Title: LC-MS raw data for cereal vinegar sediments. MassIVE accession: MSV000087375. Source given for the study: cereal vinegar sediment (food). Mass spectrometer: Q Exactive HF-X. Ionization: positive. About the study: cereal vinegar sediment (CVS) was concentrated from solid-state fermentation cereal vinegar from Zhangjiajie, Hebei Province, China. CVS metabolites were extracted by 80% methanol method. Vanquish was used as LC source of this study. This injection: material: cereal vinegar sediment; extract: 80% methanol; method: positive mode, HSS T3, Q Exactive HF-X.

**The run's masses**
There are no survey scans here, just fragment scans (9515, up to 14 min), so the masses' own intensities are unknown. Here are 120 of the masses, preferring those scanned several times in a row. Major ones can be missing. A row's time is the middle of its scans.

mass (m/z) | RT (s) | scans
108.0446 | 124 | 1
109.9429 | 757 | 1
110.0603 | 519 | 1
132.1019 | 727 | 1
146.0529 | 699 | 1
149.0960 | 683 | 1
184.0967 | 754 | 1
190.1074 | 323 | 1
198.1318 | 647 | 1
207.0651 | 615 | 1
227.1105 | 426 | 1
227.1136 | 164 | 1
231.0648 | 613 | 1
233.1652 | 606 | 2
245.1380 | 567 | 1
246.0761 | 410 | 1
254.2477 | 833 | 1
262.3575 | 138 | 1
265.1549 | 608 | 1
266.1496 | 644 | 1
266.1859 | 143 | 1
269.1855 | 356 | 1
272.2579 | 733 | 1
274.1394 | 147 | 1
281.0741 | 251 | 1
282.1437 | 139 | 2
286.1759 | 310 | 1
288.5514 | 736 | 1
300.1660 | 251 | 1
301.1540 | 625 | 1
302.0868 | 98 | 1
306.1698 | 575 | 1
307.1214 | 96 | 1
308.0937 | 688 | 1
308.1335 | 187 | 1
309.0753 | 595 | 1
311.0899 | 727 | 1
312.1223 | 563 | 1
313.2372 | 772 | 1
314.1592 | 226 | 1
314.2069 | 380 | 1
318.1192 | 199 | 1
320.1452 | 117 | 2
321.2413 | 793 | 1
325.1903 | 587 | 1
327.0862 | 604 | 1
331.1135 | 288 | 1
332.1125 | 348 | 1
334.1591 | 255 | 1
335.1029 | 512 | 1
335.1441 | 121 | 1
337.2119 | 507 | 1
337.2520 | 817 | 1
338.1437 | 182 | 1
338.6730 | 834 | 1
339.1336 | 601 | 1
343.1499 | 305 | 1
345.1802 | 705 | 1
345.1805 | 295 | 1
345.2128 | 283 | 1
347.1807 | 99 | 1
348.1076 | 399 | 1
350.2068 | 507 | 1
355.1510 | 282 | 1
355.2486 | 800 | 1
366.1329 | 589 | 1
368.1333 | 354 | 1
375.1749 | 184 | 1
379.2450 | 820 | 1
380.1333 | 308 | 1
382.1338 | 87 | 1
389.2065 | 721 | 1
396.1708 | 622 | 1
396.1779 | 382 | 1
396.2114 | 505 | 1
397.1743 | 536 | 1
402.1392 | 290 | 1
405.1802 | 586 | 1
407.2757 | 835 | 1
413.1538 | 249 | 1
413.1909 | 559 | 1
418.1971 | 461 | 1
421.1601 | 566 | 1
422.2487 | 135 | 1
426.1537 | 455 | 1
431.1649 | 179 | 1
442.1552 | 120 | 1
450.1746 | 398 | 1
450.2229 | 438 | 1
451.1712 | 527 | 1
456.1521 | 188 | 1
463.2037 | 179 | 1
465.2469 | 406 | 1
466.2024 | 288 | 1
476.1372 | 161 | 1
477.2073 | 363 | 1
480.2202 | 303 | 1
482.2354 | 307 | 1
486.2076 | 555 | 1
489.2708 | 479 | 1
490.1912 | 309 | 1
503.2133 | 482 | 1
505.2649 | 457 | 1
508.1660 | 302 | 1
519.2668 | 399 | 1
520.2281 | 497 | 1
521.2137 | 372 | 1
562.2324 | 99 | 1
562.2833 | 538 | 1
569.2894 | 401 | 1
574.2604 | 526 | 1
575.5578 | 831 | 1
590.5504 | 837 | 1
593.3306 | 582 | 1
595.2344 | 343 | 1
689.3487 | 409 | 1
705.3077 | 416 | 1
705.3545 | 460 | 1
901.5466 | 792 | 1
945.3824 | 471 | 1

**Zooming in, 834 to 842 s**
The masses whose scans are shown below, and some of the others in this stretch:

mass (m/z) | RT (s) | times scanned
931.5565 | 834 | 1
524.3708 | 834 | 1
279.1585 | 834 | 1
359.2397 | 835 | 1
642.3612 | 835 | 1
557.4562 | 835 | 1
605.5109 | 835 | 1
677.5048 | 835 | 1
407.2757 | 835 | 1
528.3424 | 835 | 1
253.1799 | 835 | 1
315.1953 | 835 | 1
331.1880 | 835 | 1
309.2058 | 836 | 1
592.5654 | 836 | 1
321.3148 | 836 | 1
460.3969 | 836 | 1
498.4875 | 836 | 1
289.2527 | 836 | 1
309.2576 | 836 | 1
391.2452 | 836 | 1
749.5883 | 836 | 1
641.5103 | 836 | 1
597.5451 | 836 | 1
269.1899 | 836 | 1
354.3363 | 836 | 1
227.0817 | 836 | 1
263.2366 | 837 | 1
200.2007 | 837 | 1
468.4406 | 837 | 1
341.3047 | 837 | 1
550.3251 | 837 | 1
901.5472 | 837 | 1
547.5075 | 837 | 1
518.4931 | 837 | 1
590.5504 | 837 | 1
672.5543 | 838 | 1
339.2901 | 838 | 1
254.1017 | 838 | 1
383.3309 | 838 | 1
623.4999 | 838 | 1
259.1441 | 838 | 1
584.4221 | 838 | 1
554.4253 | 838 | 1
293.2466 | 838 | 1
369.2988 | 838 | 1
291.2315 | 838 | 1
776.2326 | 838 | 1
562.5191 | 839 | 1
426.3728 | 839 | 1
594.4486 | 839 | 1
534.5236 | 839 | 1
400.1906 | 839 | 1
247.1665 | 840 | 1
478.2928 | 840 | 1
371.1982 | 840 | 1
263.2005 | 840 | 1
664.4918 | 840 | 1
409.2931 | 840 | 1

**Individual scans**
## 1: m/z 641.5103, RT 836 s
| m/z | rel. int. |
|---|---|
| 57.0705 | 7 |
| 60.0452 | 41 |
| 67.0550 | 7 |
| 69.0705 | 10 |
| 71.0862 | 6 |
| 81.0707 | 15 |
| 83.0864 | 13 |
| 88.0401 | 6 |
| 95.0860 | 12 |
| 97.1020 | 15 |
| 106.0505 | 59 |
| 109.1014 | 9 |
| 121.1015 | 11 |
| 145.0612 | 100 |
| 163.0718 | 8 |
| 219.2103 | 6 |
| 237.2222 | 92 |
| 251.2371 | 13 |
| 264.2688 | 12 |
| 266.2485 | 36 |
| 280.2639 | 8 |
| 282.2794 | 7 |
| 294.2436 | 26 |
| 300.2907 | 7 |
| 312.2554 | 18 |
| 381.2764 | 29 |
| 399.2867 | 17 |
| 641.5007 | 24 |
C36H69N2O7+; most likely C36H68N2O7 as [M+H]+. No structure assigned. Confidence 0.99. Likely class: Carboxylic acids and derivatives.
Peak formulas, by exact mass:
57.0705 = C4H9+
60.0452 = C2H6NO+
67.0550 = C5H7+
69.0705 = C5H9+
71.0862 = C5H11+
81.0707 = C6H9+
83.0864 = C6H11+
88.0401 = C3H6NO2+
95.0860 = C7H11+
97.1020 = C7H13+
106.0505 = C3H8NO3+
109.1014 = C8H13+
121.1015 = C9H13+
145.0612 = C5H9N2O3+
163.0718 = C5H11N2O4+
237.2222 = C16H29O+
251.2371 = C17H31O+
264.2688 = C18H34N+
266.2485 = C17H32NO+
280.2639 = C18H34NO+
282.2794 = C18H36NO+
294.2436 = C18H32NO2+
300.2907 = C18H38NO2+
312.2554 = C18H34NO3+
381.2764 = C21H37N2O4+
399.2867 = C21H39N2O5+
Possible structures for C36H68N2O7 [M+H]+ (probability):
CC(C)CCCCCCCCCCCC(=O)OC(CCCCCCCCCCC(C)C)CC(=O)NCC(=O)NC(CO)C(=O)O 10%
Topostin D (D640), CCCCCCCCCCCCCC(CC(=O)NCC(=O)NC(CO)C(=O)O)OC(=O)CCCCCCCCCCCC(C)C 8%
other 82%

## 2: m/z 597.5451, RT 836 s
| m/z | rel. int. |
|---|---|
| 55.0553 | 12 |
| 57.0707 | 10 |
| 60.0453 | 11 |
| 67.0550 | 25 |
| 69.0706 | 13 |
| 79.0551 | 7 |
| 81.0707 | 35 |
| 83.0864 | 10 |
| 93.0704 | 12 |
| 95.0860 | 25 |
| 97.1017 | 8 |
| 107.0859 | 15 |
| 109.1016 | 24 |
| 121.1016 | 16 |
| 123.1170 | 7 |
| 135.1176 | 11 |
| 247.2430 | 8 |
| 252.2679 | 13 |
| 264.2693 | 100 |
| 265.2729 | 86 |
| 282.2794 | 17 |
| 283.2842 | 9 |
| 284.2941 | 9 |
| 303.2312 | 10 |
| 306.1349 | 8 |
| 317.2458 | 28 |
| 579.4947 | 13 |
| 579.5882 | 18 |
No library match. No confident formula. Low-mass fragments fit 135.1176 C10H15+, 123.1170 C9H15+, 121.1016 C9H13+, 109.1016 C8H13+, 107.0859 C8H11+, 97.1017 C7H13+, 95.0860 C7H11+, 93.0704 C7H9+, 83.0864 C6H11+, 81.0707 C6H9+, 79.0551 C6H7+, 69.0706 C5H9+, 67.0550 C5H7+, 57.0707 C4H9+.

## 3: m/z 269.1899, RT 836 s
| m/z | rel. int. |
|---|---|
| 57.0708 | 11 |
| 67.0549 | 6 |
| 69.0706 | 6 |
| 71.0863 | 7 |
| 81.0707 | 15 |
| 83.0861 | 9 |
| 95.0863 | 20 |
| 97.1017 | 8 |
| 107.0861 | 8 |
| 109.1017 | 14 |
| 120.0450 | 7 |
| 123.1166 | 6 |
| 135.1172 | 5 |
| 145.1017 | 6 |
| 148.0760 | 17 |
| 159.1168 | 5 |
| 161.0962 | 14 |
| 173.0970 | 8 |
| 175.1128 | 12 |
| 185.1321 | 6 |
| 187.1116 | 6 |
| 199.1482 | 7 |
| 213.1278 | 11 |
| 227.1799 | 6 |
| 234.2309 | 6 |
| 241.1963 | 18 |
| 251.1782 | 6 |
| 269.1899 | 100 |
Composition C19H25O+; not identified further. Confidence 1.00.
Peak formulas, by exact mass:
57.0708 = C4H9+
67.0549 = C5H7+
69.0706 = C5H9+
71.0863 = C5H11+
81.0707 = C6H9+
83.0861 = C6H11+
95.0863 = C7H11+
97.1017 = C7H13+
107.0861 = C8H11+
109.1017 = C8H13+
123.1166 = C9H15+
135.1172 = C10H15+
145.1017 = C11H13+
159.1168 = C12H15+
161.0962 = C11H13O+
173.0970 = C12H13O+ (C7H12 lost)
175.1128 = C12H15O+ (C7H10 lost)
187.1116 = C13H15O+ (C6H10 lost)
199.1482 = C15H19+ (C4H6O lost)
213.1278 = C15H17O+ (C4H8 lost)
227.1799 = C17H23+ (C2H2O lost)
241.1963 = C18H25+ (CO lost)
269.1899 = C19H25O+ (precursor)

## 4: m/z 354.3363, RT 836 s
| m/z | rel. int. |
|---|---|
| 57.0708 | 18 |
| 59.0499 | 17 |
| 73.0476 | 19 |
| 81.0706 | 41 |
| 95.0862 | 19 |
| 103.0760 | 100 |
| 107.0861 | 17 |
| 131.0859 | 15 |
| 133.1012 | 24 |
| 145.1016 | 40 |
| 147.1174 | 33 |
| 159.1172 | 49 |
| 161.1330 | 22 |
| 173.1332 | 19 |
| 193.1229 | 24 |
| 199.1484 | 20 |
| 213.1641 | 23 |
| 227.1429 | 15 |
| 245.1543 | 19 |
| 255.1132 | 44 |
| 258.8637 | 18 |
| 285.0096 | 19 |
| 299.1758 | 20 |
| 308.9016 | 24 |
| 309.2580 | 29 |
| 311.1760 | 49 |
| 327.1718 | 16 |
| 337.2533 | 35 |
Best ion formula, uncertain: C22H44NO2+. Confidence 0.57.
Peak formulas, by exact mass:
57.0708 = C4H9+
59.0499 = C3H7O+
81.0706 = C6H9+
95.0862 = C7H11+
103.0760 = C5H11O2+
107.0861 = C8H11+
131.0859 = C10H11+
133.1012 = C10H13+
145.1016 = C11H13+
147.1174 = C11H15+
159.1172 = C12H15+
161.1330 = C12H17+
173.1332 = C13H17+

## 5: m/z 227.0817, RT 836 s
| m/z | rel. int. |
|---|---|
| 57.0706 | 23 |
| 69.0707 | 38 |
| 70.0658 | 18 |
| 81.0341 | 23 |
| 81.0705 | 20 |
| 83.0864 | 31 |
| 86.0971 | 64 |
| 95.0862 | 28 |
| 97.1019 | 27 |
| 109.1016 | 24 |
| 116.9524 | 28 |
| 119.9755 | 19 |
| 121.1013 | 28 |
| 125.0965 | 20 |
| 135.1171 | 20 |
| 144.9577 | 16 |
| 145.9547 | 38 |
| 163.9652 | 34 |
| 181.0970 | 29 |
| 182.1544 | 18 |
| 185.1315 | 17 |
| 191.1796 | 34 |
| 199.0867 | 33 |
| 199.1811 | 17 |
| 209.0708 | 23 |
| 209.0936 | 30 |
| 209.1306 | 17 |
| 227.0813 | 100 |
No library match. No confident formula. Losses from the precursor: CO to 199.0867. Low-mass fragments fit 135.1171 C10H15+, 125.0965 C8H13O+, 121.1013 C9H13+, 109.1016 C8H13+, 95.0862 C7H11+, 86.0971 C5H12N+, 81.0705 C6H9+, 81.0341 C5H5O+, 70.0658 C4H8N+, 69.0707 C5H9+, 57.0706 C4H9+. Commonly read as 86.0971 (leucine or isoleucine immonium), 70.0658 (proline immonium), though other structures fit.

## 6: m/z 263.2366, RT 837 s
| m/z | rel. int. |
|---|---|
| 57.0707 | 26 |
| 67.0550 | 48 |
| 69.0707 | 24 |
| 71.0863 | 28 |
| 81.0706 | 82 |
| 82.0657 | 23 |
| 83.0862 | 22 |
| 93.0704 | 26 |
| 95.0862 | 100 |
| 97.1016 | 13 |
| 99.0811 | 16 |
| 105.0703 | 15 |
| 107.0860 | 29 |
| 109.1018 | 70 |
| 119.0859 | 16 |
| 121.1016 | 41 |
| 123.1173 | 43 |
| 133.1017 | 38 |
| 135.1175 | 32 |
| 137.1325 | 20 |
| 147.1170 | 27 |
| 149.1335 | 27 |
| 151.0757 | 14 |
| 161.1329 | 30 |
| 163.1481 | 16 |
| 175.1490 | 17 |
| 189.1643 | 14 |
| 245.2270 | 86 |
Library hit: 2,4,6-Tri-tert-butylphenol; C18H30O; [M+H]+; CC(C)(C)c1cc(C(C)(C)C)c(O)c(C(C)(C)C)c1. Class: Benzenoids > Benzene and substituted derivatives.
Peak formulas, by exact mass:
57.0707 = C4H9+
67.0550 = C5H7+
69.0707 = C5H9+
81.0706 = C6H9+
83.0862 = C6H11+
93.0704 = C7H9+
95.0862 = C7H11+
105.0703 = C8H9+
107.0860 = C8H11+
109.1018 = C8H13+
119.0859 = C9H11+
121.1016 = C9H13+
123.1173 = C9H15+
133.1017 = C10H13+
135.1175 = C10H15+
147.1170 = C11H15+
149.1335 = C11H17+
161.1329 = C12H17+
163.1481 = C12H19+
175.1490 = C13H19+ (C5H12O lost)
189.1643 = C14H21+ (C4H10O lost)
245.2270 = C18H29+ (H2O lost)

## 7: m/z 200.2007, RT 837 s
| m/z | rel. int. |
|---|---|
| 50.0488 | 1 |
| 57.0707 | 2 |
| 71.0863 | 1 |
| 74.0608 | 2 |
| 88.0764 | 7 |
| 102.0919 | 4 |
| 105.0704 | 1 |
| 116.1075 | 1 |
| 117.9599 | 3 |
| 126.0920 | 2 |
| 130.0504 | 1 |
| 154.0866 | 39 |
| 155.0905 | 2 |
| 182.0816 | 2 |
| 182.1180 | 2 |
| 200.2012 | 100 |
C12H26NO+; most likely C12H25NO as [M+H]+. No structure assigned.

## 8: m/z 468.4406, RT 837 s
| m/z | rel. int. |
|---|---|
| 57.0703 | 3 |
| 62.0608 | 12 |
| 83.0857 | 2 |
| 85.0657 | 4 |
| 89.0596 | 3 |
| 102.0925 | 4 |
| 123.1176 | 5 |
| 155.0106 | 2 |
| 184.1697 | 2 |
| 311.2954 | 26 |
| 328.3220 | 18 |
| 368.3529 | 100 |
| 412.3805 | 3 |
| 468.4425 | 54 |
Likely CCCCCCCCCCCCCCCCCC(=O)OCCN1C(C)(C)CC(O)CC1(C)C or a close isomer (C29H57NO3, [M+H]+). Confidence 0.71. Likely class: Fatty Acyls.
Peak formulas, by exact mass:
62.0608 = C2H8NO+
85.0657 = C5H9O+
123.1176 = C9H15+
311.2954 = C20H39O2+
328.3220 = C20H42NO2+
368.3529 = C23H46NO2+
468.4425 = C29H58NO3+ (precursor)

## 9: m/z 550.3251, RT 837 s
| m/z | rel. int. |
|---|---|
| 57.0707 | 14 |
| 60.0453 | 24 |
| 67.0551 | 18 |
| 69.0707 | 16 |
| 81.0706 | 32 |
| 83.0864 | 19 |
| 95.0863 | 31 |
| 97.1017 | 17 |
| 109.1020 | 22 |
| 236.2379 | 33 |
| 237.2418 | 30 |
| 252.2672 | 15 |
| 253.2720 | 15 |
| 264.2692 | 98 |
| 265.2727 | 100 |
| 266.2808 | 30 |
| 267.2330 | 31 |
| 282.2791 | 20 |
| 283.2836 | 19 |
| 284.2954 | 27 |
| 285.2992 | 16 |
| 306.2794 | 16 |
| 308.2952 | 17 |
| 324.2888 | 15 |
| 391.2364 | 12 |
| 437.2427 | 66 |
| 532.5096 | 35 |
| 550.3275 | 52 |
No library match. No confident formula. Low-mass fragments fit 109.1020 C8H13+, 97.1017 C7H13+, 95.0863 C7H11+, 83.0864 C6H11+, 81.0706 C6H9+, 69.0707 C5H9+, 67.0551 C5H7+, 57.0707 C4H9+.

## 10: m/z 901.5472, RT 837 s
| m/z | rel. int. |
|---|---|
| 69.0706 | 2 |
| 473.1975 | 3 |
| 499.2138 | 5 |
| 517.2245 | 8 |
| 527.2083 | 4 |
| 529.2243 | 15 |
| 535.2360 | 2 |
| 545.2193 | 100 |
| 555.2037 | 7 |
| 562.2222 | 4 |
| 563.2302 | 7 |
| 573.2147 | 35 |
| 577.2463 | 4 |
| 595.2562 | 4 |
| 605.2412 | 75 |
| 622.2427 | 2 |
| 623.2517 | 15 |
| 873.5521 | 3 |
C55H73N4O7+; most likely C55H72N4O7 as [M+H]+. No structure assigned. Confidence 0.84. Likely class: Tetrapyrroles and derivatives.
Peak formulas, by exact mass:
545.2193 = C33H29N4O4+
563.2302 = C33H31N4O5+
573.2147 = C34H29N4O5+
577.2463 = C34H33N4O5+
595.2562 = C34H35N4O6+
605.2412 = C35H33N4O6+
623.2517 = C35H35N4O7+

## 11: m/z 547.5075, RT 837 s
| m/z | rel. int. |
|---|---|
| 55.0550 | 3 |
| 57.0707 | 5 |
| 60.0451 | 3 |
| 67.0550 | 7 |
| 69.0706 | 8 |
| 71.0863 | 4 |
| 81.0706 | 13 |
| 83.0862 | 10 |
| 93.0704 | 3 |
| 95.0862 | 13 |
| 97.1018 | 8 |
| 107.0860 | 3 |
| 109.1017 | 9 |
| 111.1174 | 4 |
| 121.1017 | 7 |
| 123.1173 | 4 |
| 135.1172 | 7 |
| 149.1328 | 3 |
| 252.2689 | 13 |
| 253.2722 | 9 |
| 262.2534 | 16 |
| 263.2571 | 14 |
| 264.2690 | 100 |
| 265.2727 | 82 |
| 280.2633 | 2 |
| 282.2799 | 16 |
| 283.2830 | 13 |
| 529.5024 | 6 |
Best ion formula, uncertain: C36H67O3+. This ion alone may not settle the call. Much of the strong signal is not assigned to this ion.

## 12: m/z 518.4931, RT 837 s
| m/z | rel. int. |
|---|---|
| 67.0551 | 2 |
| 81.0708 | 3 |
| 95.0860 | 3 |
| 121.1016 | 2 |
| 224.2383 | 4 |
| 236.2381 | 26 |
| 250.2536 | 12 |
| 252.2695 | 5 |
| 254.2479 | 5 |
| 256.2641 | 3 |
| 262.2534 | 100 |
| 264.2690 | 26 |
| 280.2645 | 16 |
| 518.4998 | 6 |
Composition C34H64NO2+; not identified further. Confidence 1.00.
Peak formulas, by exact mass:
224.2383 = C15H30N+
236.2381 = C16H30N+
250.2536 = C17H32N+
252.2695 = C17H34N+
262.2534 = C18H32N+
264.2690 = C18H34N+
280.2645 = C18H34NO+
518.4998 = C34H64NO2+ (precursor)

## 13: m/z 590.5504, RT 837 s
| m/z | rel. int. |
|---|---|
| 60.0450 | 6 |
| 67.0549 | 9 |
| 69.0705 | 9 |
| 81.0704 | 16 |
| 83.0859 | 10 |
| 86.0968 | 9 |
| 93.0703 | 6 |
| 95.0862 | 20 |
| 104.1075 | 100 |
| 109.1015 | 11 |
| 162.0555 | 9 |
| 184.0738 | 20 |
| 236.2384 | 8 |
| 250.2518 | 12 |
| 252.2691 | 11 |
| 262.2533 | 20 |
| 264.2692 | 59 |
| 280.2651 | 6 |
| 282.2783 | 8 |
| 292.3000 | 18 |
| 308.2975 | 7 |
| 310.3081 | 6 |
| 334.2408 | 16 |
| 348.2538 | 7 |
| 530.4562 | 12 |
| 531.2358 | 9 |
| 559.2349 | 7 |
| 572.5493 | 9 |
Likely the lipid Cer 38:3;O2 (C38H71NO3, [M+H]+). Confidence 0.85.
Peak formulas, by exact mass:
60.0450 = C2H6NO+
67.0549 = C5H7+
69.0705 = C5H9+
81.0704 = C6H9+
83.0859 = C6H11+
86.0968 = C5H12N+
93.0703 = C7H9+
95.0862 = C7H11+
104.1075 = C5H14NO+
109.1015 = C8H13+
236.2384 = C16H30N+
252.2691 = C17H34N+
262.2533 = C18H32N+
264.2692 = C18H34N+
280.2651 = C18H34NO+

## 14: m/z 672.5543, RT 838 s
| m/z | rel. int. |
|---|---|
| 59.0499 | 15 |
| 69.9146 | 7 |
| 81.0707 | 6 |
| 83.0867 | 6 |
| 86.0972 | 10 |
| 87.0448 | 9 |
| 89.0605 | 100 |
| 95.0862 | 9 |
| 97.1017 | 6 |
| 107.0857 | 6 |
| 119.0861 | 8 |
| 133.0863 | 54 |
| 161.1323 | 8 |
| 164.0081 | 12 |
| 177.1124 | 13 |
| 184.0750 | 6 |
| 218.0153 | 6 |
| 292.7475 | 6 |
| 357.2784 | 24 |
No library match. No confident formula. Low-mass fragments fit 133.0863 C6H13O3+, 119.0861 C9H11+, 107.0857 C8H11+, 97.1017 C7H13+, 95.0862 C7H11+, 89.0605 C4H9O2+, 87.0448 C4H7O2+, 86.0972 C5H12N+, 81.0707 C6H9+, 59.0499 C3H7O+. Commonly read as 133.0863 (polyethylene glycol unit), 89.0605 (polyethylene glycol unit), though other structures fit.

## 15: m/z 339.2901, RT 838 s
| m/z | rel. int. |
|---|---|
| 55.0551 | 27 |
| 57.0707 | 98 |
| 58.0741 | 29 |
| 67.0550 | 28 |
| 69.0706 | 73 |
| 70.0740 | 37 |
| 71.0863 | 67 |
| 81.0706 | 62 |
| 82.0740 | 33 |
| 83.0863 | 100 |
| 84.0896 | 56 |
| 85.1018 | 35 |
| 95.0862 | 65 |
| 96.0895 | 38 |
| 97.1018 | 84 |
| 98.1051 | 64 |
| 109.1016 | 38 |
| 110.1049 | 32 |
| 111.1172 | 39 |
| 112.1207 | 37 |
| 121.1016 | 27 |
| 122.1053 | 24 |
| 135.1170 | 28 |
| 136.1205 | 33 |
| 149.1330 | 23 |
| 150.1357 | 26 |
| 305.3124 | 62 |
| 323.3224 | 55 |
Likely the lipid MG 18:1 (C21H40O4, [M+H-H2O]+). Confidence 0.89.
Peak formulas, by exact mass:
55.0551 = C4H7+
57.0707 = C4H9+
67.0550 = C5H7+
69.0706 = C5H9+
71.0863 = C5H11+
81.0706 = C6H9+
83.0863 = C6H11+
85.1018 = C6H13+
95.0862 = C7H11+
97.1018 = C7H13+
109.1016 = C8H13+
111.1172 = C8H15+
121.1016 = C9H13+
135.1170 = C10H15+
149.1330 = C11H17+

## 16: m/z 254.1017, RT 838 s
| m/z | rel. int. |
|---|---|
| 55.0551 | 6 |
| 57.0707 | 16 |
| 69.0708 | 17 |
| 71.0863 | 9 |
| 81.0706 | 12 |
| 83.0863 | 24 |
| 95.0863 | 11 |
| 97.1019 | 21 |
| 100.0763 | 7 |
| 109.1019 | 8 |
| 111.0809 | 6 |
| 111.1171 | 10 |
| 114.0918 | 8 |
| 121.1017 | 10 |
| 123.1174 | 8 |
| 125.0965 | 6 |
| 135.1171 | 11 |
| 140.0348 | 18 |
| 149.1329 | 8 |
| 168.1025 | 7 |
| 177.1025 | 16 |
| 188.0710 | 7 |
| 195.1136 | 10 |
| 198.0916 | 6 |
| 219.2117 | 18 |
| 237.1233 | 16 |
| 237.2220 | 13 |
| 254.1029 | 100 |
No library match. No confident formula. Losses from the precursor: C3H2O3 to 168.1025. Low-mass fragments fit 140.0348 C6H6NO3+, 125.0965 C8H13O+, 123.1174 C9H15+, 121.1017 C9H13+, 114.0918 C6H12NO+, 111.1171 C8H15+, 111.0809 C7H11O+, 109.1019 C8H13+, 100.0763 C5H10NO+, 97.1019 C7H13+, 95.0863 C7H11+, 83.0863 C6H11+, 81.0706 C6H9+, 71.0863 C5H11+, 69.0708 C5H9+, 57.0707 C4H9+, 55.0551 C4H7+.

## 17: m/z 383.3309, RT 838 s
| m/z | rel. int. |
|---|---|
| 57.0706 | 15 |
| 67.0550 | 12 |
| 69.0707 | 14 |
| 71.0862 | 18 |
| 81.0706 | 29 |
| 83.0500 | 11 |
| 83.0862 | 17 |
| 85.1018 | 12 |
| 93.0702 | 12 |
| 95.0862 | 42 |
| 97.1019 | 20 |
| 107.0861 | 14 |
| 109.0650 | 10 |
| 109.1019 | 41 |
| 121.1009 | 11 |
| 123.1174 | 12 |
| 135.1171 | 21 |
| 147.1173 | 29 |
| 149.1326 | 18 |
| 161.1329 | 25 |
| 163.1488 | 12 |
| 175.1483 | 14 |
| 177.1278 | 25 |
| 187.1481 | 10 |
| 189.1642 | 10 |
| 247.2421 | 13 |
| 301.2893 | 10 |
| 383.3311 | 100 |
Composition C27H43O+; not identified further. Confidence 0.99.
Peak formulas, by exact mass:
57.0706 = C4H9+
67.0550 = C5H7+
69.0707 = C5H9+
71.0862 = C5H11+
81.0706 = C6H9+
83.0500 = C5H7O+
83.0862 = C6H11+
85.1018 = C6H13+
93.0702 = C7H9+
95.0862 = C7H11+
97.1019 = C7H13+
107.0861 = C8H11+
109.0650 = C7H9O+
109.1019 = C8H13+
121.1009 = C9H13+
123.1174 = C9H15+
135.1171 = C10H15+
147.1173 = C11H15+
149.1326 = C11H17+
161.1329 = C12H17+
163.1488 = C12H19+
175.1483 = C13H19+
177.1278 = C12H17O+
187.1481 = C14H19+
189.1642 = C14H21+
301.2893 = C22H37+ (C5H6O lost)
383.3311 = C27H43O+ (precursor)

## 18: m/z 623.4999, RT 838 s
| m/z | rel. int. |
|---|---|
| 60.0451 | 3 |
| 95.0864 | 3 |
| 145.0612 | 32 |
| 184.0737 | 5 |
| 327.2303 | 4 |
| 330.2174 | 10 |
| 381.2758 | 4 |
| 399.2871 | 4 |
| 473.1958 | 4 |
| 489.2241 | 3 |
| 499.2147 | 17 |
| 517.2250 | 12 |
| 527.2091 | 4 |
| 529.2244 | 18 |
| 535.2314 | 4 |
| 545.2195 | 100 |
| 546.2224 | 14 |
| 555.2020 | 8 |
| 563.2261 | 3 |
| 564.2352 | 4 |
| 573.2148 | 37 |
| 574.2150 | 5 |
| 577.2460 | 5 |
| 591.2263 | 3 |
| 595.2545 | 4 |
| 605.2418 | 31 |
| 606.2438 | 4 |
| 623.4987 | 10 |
Best ion formula, uncertain: C36H67N2O6+. This ion alone may not settle the call. Much of the strong signal is not assigned to this ion.

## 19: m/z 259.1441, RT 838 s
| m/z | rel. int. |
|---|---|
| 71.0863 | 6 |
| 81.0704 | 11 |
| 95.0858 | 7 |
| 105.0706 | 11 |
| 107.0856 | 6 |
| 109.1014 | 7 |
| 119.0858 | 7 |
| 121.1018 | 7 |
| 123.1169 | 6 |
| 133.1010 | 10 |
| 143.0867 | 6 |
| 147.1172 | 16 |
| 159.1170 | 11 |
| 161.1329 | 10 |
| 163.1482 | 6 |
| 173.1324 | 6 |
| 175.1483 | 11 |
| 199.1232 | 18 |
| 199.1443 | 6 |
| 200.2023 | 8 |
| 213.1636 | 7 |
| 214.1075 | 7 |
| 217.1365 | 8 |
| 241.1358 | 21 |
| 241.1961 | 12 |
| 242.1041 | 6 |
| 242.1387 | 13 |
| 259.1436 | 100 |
Best ion formula, uncertain: C15H19N2O2+. Confidence 0.72.
Peak formulas, by exact mass:
71.0863 = C5H11+
81.0704 = C6H9+
95.0858 = C7H11+
105.0706 = C8H9+
107.0856 = C8H11+
109.1014 = C8H13+
119.0858 = C9H11+
121.1018 = C9H13+
123.1169 = C9H15+
133.1010 = C10H13+
143.0867 = C11H11+
147.1172 = C11H15+
159.1170 = C12H15+
161.1329 = C12H17+ (C3H2N2O2 lost)
163.1482 = C12H19+ (C3N2O2 lost)
173.1324 = C13H17+ (C2H2N2O2 lost)
175.1483 = C13H19+ (C2N2O2 lost)
199.1232 = C13H15N2+ (C2H4O2 lost)
259.1436 = C15H19N2O2+ (precursor)

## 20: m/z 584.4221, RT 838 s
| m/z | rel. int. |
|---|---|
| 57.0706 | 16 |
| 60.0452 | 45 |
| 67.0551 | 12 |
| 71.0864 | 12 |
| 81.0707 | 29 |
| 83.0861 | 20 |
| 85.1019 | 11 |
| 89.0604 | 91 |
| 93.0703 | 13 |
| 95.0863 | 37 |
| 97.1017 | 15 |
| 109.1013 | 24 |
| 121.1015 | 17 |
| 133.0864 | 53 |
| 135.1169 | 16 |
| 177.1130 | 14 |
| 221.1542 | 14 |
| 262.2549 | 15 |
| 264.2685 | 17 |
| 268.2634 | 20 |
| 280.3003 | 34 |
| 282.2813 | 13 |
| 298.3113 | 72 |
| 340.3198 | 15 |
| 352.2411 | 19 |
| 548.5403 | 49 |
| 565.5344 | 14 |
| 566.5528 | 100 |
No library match. No confident formula. Low-mass fragments fit 135.1169 C10H15+, 133.0864 C6H13O3+, 121.1015 C9H13+, 109.1013 C8H13+, 97.1017 C7H13+, 95.0863 C7H11+, 93.0703 C7H9+, 89.0604 C4H9O2+, 85.1019 C6H13+, 83.0861 C6H11+, 81.0707 C6H9+, 71.0864 C5H11+, 67.0551 C5H7+, 60.0452 C2H6NO+, 57.0706 C4H9+. Commonly read as 133.0864 (polyethylene glycol unit), 89.0604 (polyethylene glycol unit), though other structures fit.

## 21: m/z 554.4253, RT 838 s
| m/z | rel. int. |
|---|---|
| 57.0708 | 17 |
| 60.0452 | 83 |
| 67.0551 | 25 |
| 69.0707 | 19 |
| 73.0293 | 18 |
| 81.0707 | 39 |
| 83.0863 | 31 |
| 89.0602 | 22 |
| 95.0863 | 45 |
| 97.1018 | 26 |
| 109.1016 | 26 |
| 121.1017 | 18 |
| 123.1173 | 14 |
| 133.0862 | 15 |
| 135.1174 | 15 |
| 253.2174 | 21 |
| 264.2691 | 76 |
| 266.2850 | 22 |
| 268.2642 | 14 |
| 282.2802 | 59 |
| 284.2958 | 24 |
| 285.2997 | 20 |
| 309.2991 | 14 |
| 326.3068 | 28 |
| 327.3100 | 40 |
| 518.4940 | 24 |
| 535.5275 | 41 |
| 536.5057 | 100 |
Best ion formula, uncertain: C28H60NO9+. This spectrum alone may not be enough to confirm it. Confidence 0.60.
Peak formulas, by exact mass:
57.0708 = C4H9+
67.0551 = C5H7+
69.0707 = C5H9+
73.0293 = C3H5O2+
81.0707 = C6H9+
83.0863 = C6H11+
89.0602 = C4H9O2+
95.0863 = C7H11+
97.1018 = C7H13+
109.1016 = C8H13+
121.1017 = C9H13+
123.1173 = C9H15+
133.0862 = C6H13O3+
135.1174 = C10H15+
253.2174 = C16H29O2+
264.2691 = C18H34N+
266.2850 = C18H36N+
268.2642 = C17H34NO+
282.2802 = C18H36NO+
284.2958 = C18H38NO+

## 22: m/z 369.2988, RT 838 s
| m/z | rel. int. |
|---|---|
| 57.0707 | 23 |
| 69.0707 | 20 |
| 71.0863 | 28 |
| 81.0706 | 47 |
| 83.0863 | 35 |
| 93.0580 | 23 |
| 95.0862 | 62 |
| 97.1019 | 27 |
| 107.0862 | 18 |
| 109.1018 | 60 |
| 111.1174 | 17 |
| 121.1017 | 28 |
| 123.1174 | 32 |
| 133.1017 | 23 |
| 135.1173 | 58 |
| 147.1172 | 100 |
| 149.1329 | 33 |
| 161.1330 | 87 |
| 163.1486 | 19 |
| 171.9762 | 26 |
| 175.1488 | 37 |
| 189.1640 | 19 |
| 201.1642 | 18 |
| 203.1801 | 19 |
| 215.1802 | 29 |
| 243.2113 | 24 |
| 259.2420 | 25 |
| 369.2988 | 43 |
Composition C22H41O4+; not identified further. Confidence 0.95.
Peak formulas, by exact mass:
57.0707 = C4H9+
69.0707 = C5H9+
71.0863 = C5H11+
81.0706 = C6H9+
83.0863 = C6H11+
95.0862 = C7H11+
97.1019 = C7H13+
107.0862 = C8H11+
109.1018 = C8H13+
111.1174 = C8H15+
121.1017 = C9H13+
123.1174 = C9H15+
133.1017 = C10H13+
135.1173 = C10H15+
147.1172 = C11H15+
149.1329 = C11H17+
161.1330 = C12H17+
163.1486 = C12H19+
175.1488 = C13H19+
189.1640 = C14H21+
201.1642 = C15H21+
369.2988 = C22H41O4+ (precursor)

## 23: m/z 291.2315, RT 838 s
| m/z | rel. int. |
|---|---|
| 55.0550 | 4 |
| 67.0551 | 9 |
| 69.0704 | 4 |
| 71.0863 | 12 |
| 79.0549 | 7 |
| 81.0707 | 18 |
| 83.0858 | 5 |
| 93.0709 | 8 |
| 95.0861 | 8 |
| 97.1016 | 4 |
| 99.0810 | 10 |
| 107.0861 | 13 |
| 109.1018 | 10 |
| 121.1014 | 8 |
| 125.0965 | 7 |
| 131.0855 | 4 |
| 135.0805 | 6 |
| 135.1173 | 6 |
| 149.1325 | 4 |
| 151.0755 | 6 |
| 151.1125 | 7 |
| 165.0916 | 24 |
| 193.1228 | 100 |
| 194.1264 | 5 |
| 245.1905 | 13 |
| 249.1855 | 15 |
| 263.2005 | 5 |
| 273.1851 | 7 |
Composition C19H31O2+; not identified further. Confidence 1.00.
Peak formulas, by exact mass:
55.0550 = C4H7+
67.0551 = C5H7+
69.0704 = C5H9+
71.0863 = C5H11+
79.0549 = C6H7+
81.0707 = C6H9+
83.0858 = C6H11+
93.0709 = C7H9+
95.0861 = C7H11+
97.1016 = C7H13+
99.0810 = C6H11O+
107.0861 = C8H11+
109.1018 = C8H13+
121.1014 = C9H13+
125.0965 = C8H13O+
135.0805 = C9H11O+
135.1173 = C10H15+
151.0755 = C9H11O2+
151.1125 = C10H15O+
165.0916 = C10H13O2+
193.1228 = C12H17O2+ (C7H14 lost)
245.1905 = C17H25O+ (C2H6O lost)
249.1855 = C16H25O2+ (C3H6 lost)

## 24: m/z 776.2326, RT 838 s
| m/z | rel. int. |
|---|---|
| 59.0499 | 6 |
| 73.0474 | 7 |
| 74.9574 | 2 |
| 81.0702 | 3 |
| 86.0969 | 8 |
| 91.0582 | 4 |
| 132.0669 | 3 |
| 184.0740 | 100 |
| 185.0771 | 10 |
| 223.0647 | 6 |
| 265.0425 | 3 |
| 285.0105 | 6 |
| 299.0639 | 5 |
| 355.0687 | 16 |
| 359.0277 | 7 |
Reads as siloxane background ion. Confidence 0.95.

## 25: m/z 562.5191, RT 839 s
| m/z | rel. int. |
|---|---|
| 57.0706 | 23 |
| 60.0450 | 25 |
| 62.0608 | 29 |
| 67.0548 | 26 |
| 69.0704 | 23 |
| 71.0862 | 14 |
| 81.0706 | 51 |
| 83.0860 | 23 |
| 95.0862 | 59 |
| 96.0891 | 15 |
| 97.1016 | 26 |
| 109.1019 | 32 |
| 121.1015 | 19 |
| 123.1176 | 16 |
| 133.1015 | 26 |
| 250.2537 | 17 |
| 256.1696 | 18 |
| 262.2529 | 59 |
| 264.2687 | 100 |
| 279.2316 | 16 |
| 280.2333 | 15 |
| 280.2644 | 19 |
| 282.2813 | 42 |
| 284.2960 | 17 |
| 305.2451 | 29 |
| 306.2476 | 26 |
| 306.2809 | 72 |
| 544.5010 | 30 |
Cer 36:3;O2, C36H67NO3, [M+H]+; ceramide by its class-specific fragments. Sum composition; the individual chains are not resolved.
Peak formulas, by exact mass:
57.0706 = C4H9+
60.0450 = C2H6NO+
62.0608 = C2H8NO+
67.0548 = C5H7+
69.0704 = C5H9+
71.0862 = C5H11+
81.0706 = C6H9+
83.0860 = C6H11+
95.0862 = C7H11+
97.1016 = C7H13+
109.1019 = C8H13+
121.1015 = C9H13+
123.1176 = C9H15+
133.1015 = C10H13+
250.2537 = C17H32N+
280.2644 = C18H34NO+
282.2813 = C18H36NO+
284.2960 = C18H38NO+
306.2809 = C20H36NO+

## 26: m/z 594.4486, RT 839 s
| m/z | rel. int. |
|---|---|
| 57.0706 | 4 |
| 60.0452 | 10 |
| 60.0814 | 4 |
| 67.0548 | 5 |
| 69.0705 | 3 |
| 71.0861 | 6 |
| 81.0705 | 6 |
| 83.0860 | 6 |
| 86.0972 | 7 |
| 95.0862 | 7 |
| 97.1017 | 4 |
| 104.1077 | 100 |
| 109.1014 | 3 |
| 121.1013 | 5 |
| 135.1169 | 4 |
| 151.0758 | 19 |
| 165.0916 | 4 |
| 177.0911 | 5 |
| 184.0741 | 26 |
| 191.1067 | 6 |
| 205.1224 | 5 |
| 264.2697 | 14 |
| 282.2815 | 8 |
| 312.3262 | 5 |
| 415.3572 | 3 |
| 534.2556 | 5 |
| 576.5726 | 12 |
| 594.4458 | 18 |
C31H65NO7P+; most likely C31H64NO7P as [M+H]+. No structure assigned. Confidence 0.74.
Peak formulas, by exact mass:
57.0706 = C4H9+
60.0452 = C2H6NO+
67.0548 = C5H7+
71.0861 = C5H11+
81.0705 = C6H9+
83.0860 = C6H11+
86.0972 = C5H12N+
95.0862 = C7H11+
97.1017 = C7H13+
104.1077 = C5H14NO+
121.1013 = C9H13+
135.1169 = C10H15+
151.0758 = C9H11O2+
165.0916 = C10H13O2+
177.0911 = C11H13O2+
184.0741 = C5H15NO4P+
191.1067 = C12H15O2+
205.1224 = C13H17O2+
264.2697 = C18H34N+
282.2815 = C18H36NO+
594.4458 = C31H65NO7P+ (precursor)

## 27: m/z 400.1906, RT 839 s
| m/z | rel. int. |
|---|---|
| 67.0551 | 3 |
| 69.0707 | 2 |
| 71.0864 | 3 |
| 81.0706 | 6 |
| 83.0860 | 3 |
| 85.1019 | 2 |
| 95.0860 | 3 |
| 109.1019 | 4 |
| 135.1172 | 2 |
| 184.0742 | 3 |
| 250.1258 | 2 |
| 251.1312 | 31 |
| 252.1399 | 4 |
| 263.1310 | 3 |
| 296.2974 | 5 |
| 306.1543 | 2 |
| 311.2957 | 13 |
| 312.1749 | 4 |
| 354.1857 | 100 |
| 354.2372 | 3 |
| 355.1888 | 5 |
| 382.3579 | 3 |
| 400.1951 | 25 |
Best formula C26H25NO3 as [M+H]+; not identified further.
Peak formulas, by exact mass:
81.0706 = C6H9+
251.1312 = C17H17NO+•
312.1749 = C23H22N+ (C3H4O3 lost)
354.1857 = C25H24NO+ (CH2O2 lost)
400.1951 = C26H26NO3+ (precursor)

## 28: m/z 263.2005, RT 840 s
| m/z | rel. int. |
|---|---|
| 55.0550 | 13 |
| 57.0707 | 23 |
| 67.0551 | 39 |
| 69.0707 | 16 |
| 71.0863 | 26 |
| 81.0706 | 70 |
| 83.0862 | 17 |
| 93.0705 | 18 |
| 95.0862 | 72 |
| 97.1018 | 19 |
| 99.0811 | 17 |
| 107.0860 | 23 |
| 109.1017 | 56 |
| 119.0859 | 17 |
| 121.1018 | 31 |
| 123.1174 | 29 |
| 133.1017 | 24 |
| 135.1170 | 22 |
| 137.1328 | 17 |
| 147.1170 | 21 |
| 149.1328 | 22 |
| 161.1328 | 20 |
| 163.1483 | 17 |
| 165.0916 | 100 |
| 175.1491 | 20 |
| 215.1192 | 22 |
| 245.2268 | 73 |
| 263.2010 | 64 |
Composition C17H27O2+; not identified further. Confidence 1.00.
Peak formulas, by exact mass:
55.0550 = C4H7+
57.0707 = C4H9+
67.0551 = C5H7+
69.0707 = C5H9+
71.0863 = C5H11+
81.0706 = C6H9+
83.0862 = C6H11+
93.0705 = C7H9+
95.0862 = C7H11+
97.1018 = C7H13+
99.0811 = C6H11O+
107.0860 = C8H11+
109.1017 = C8H13+
119.0859 = C9H11+
121.1018 = C9H13+
123.1174 = C9H15+
133.1017 = C10H13+
135.1170 = C10H15+
137.1328 = C10H17+
147.1170 = C11H15+
149.1328 = C11H17+
161.1328 = C12H17+
163.1483 = C12H19+
165.0916 = C10H13O2+ (C7H14 lost)
175.1491 = C13H19+ (C4H8O2 lost)
263.2010 = C17H27O2+ (precursor)

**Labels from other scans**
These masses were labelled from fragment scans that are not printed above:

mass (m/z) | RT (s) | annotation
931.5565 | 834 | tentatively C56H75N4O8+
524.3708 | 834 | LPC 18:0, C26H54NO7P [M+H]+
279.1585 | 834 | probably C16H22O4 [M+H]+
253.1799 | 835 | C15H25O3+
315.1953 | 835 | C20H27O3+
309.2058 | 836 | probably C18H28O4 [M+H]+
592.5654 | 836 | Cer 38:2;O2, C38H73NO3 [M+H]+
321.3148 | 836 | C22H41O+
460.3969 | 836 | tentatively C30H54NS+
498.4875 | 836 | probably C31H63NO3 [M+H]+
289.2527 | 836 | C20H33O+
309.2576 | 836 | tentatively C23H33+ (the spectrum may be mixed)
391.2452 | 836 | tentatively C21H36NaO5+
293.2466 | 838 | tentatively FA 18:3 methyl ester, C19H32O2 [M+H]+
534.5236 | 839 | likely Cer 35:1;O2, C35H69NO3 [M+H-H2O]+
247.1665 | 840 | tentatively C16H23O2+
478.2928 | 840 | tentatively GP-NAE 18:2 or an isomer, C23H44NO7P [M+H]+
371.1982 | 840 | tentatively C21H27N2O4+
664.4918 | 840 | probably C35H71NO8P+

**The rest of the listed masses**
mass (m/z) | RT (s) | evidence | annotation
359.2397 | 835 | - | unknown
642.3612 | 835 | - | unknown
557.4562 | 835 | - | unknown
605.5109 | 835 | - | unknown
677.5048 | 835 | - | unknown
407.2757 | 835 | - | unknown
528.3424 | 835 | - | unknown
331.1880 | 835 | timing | probably [M+Na]+ of the molecule that gives 309.2058 (C18H28O4)
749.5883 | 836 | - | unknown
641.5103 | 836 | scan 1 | probably C36H68N2O7 [M+H]+
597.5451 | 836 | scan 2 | unknown
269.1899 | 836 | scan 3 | C19H25O+
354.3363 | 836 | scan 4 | tentatively C22H44NO2+
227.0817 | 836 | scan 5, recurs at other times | unknown (perhaps background, or a peak's tail)
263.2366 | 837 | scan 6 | putatively 2,4,6-Tri-tert-butylphenol, C18H30O [M+H]+, usually a lab contaminant
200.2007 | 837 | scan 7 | probably C12H25NO [M+H]+
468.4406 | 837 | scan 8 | likely CCCCCCCCCCCCCCCCCC(=O)OCCN1C(C)(C)CC(O)CC1(C)C or an isomer, C29H57NO3 [M+H]+, usually a lab contaminant
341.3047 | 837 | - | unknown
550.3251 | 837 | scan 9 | unknown
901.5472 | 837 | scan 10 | probably C55H72N4O7 [M+H]+
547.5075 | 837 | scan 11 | tentatively C36H67O3+ (the spectrum may be mixed)
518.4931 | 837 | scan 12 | C34H64NO2+
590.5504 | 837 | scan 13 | likely Cer 38:3;O2, C38H71NO3 [M+H]+
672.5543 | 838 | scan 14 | unknown
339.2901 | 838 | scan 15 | likely MG 18:1, C21H40O4 [M+H-H2O]+
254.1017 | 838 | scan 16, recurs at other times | unknown (perhaps background, or a peak's tail)
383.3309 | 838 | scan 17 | C27H43O+
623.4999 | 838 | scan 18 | tentatively C36H67N2O6+ (the spectrum may be mixed)
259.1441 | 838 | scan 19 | tentatively C15H19N2O2+
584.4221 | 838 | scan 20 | unknown
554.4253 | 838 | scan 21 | tentatively C28H60NO9+
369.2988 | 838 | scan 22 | C22H41O4+
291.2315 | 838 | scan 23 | C19H31O2+
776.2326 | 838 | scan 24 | probably a siloxane background ion
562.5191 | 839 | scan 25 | Cer 36:3;O2, C36H67NO3 [M+H]+
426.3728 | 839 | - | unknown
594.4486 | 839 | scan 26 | probably C31H64NO7P [M+H]+
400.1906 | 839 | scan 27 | probably C26H25NO3 [M+H]+
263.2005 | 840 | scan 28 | C17H27O2+
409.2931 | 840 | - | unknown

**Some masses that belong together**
- At 836 s, 2 masses probably come from one molecule, C18H28O4: 309.2058 [M+H]+ and 331.1880 [M+Na]+.